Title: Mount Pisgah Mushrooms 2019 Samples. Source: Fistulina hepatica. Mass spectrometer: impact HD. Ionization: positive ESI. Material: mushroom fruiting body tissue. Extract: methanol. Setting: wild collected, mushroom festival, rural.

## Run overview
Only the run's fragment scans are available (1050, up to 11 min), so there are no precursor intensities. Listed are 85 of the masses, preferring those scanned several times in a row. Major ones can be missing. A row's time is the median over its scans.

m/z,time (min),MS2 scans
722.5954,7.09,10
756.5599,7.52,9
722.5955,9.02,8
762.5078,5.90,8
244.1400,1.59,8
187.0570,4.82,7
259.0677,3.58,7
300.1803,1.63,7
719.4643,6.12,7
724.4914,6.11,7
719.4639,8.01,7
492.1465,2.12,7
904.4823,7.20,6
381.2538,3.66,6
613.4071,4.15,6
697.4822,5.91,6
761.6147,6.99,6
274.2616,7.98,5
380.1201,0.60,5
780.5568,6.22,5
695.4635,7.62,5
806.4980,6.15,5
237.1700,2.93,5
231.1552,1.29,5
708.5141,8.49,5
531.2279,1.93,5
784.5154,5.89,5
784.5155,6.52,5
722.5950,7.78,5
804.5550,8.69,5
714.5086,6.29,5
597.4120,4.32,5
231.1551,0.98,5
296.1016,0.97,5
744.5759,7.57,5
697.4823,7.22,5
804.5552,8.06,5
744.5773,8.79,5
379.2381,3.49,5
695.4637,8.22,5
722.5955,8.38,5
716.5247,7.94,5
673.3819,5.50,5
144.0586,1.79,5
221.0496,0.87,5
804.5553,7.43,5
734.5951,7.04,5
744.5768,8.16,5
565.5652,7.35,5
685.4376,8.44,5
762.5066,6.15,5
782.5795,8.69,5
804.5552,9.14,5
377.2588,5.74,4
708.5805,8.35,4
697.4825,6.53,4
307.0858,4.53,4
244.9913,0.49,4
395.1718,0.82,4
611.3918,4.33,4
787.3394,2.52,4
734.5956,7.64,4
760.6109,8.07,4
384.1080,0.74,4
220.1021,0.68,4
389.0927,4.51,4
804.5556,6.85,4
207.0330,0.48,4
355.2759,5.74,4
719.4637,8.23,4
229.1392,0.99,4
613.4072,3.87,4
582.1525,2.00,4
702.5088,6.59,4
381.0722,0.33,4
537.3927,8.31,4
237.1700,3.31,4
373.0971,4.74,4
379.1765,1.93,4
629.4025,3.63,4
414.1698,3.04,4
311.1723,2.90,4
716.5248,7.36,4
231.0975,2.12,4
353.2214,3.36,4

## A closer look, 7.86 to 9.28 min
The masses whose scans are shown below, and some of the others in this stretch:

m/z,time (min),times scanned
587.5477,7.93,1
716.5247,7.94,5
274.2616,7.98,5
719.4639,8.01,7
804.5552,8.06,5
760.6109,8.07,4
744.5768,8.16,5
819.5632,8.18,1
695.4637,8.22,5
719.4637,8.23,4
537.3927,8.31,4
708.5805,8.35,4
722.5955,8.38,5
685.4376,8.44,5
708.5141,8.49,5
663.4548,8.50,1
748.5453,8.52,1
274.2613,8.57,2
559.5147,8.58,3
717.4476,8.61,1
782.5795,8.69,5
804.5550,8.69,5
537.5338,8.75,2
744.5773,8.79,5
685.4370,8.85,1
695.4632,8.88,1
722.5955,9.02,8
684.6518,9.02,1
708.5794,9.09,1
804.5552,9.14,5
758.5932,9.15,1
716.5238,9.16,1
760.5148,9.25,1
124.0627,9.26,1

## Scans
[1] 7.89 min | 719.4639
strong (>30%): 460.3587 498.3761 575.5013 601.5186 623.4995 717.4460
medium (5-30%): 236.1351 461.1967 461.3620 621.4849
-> Tentative composition C39H69NaO8P+. A better scan would help confirm this.

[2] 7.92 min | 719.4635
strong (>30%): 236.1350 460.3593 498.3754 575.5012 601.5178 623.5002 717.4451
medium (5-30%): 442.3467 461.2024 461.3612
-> Tentative composition C39H69NaO8P+. A better scan would help confirm this.

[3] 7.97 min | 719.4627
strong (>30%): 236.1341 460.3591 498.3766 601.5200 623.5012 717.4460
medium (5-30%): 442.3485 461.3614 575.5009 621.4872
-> Tentative composition C39H69NaO8P+. A better scan would help confirm this.

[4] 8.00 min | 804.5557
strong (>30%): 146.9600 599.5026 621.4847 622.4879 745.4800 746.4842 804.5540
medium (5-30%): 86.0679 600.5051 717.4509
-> Neutral losses: C3H9N to 745.4800. No confident formula. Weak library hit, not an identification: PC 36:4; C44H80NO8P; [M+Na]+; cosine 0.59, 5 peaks.

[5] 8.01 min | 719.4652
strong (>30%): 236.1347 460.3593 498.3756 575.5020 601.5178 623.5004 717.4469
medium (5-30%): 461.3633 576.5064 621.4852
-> Tentative composition C39H69NaO8P+. A better scan would help confirm this.

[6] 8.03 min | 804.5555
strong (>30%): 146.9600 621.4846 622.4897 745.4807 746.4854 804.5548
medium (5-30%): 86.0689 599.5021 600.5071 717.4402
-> Neutral losses: C3H9N to 745.4807. No confident formula. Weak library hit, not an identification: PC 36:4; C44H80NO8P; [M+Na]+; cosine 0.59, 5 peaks.

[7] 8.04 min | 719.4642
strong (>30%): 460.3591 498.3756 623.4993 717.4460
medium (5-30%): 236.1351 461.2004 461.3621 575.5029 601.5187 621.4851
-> Tentative composition C39H69NaO8P+. A better scan would help confirm this.

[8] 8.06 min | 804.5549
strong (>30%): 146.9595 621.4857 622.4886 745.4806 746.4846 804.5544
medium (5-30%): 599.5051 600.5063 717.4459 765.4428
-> Tentative composition C44H80NNaO8P+. A better scan would help confirm this. Estimated probability 0.65.
Peaks:
m/z 804.5544 C44H80NNaO8P+ (precursor)
m/z 746.4846 C41H72NaO8P+•
m/z 745.4806 C41H71NaO8P+
m/z 717.4459 C39H67NaO8P+
m/z 600.5063 C33H72NNaO4P+
m/z 599.5051 C39H67O4+

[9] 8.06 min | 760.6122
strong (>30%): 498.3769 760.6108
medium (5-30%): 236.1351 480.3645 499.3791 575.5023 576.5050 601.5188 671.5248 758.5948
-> Tentative composition C46H82NO7+. A better scan would help confirm this. Estimated probability 0.75.
Peaks:
m/z 760.6108 C46H82NO7+ (precursor)
m/z 671.5248 C42H71O6+
m/z 601.5188 C39H69O4+
m/z 575.5023 C37H67O4+
m/z 498.3769 C28H52NO6+

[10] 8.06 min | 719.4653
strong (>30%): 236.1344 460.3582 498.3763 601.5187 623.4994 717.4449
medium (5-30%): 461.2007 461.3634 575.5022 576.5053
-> Tentative composition C39H69NaO8P+. A better scan would help confirm this.

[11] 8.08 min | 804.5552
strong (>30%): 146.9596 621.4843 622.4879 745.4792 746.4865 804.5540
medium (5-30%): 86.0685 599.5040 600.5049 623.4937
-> A weak lead: PC 36:4, C44H80NO8P, [M+Na]+. A better scan would help confirm this. Estimated probability 0.57.
Peaks:
m/z 804.5540 C44H80NNaO8P+ (precursor)
m/z 746.4865 C41H72NaO8P+•
m/z 745.4792 C41H71NaO8P+

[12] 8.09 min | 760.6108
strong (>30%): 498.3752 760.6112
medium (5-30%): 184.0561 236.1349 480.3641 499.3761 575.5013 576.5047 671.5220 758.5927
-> Tentative composition C46H82NO7+. A better scan would help confirm this.

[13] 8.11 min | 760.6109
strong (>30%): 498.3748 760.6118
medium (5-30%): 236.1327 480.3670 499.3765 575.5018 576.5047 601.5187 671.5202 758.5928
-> Tentative composition C46H82NO7+. A better scan would help confirm this.

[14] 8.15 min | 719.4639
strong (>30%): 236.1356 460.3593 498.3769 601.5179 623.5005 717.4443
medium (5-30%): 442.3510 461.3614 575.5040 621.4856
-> Tentative composition C39H69NaO8P+. A better scan would help confirm this.

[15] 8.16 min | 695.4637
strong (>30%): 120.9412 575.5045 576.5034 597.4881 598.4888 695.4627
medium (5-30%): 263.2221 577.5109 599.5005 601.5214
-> Likely the lipid PA 34:2 (C37H69O8P, [M+Na]+).

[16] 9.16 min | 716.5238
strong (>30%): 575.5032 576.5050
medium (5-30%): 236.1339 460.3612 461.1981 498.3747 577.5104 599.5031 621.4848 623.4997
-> PE 34:2, C39H74NO8P, [M+H]+; phosphatidylethanolamine by its class-specific fragments. Only the total of carbons and double bonds is known.
Peaks:
m/z 623.4997 C34H72O7P+
m/z 621.4848 C34H70O7P+
m/z 575.5032 C37H67O4+

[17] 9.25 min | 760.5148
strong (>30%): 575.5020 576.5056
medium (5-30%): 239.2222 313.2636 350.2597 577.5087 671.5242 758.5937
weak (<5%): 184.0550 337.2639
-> Fragments are those of a phosphatidylserine. Mass fits PS 34:2, C40H74NO10P, as [M+H]+.
Peaks:
m/z 575.5020 C37H67O4+

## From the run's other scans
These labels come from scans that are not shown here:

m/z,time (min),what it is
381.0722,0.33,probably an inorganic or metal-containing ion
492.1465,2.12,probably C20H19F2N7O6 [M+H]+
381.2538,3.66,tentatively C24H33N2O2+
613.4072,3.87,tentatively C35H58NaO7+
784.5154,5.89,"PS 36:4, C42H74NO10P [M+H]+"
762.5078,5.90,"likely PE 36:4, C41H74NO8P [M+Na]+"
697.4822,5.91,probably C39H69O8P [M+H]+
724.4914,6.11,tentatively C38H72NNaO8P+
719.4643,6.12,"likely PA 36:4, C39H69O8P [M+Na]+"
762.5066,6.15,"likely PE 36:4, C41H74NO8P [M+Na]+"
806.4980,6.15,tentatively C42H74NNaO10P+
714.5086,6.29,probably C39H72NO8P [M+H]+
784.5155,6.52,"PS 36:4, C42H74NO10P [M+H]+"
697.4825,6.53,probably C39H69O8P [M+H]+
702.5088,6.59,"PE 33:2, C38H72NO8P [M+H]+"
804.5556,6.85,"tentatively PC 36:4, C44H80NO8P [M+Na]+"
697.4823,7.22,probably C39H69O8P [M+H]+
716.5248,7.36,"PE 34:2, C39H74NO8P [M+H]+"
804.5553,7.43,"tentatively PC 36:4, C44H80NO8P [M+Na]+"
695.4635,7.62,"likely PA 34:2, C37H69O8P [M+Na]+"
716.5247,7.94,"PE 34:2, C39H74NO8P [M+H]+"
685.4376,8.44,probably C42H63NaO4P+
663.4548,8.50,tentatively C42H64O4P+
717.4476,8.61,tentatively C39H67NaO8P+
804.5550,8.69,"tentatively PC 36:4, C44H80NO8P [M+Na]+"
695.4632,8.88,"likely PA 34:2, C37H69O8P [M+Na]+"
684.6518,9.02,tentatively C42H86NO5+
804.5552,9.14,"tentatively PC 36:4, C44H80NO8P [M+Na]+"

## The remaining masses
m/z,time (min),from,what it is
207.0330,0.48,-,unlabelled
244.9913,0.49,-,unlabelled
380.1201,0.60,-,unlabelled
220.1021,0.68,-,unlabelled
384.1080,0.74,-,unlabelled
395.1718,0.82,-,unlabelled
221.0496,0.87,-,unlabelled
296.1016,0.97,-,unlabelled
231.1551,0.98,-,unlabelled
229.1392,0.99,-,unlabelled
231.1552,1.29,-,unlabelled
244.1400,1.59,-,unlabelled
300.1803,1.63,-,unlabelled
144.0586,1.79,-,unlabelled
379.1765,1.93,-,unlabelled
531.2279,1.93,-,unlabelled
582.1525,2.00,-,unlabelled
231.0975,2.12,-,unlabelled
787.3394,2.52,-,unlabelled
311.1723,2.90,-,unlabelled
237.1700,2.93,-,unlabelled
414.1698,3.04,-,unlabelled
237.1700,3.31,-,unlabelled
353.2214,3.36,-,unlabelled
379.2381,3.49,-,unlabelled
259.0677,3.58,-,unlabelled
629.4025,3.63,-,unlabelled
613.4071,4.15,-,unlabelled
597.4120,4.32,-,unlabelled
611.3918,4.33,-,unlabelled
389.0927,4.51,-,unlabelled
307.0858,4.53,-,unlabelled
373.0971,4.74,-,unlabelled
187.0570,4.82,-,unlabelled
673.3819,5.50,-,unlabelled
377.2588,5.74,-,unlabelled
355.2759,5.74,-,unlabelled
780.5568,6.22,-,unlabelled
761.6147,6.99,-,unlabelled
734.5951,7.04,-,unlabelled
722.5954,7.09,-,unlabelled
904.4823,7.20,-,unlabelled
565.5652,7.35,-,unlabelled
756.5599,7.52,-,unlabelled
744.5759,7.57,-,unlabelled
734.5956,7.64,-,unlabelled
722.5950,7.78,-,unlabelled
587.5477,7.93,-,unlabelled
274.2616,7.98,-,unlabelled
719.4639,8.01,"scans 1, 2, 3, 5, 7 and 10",tentatively C39H69NaO8P+
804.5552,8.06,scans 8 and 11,"tentatively PC 36:4, C44H80NO8P [M+Na]+"
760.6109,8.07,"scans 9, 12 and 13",tentatively C46H82NO7+
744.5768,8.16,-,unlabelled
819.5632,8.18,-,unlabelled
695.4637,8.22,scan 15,"likely PA 34:2, C37H69O8P [M+Na]+"
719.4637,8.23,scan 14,tentatively C39H69NaO8P+
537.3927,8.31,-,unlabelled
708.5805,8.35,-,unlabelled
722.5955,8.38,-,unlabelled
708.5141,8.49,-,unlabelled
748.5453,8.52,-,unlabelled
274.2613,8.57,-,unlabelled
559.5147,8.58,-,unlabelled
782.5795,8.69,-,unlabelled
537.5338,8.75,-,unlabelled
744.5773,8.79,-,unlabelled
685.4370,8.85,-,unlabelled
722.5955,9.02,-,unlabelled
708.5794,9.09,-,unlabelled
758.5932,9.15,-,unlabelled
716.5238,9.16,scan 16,"PE 34:2, C39H74NO8P [M+H]+"
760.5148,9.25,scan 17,"PS 34:2, C40H74NO10P [M+H]+"
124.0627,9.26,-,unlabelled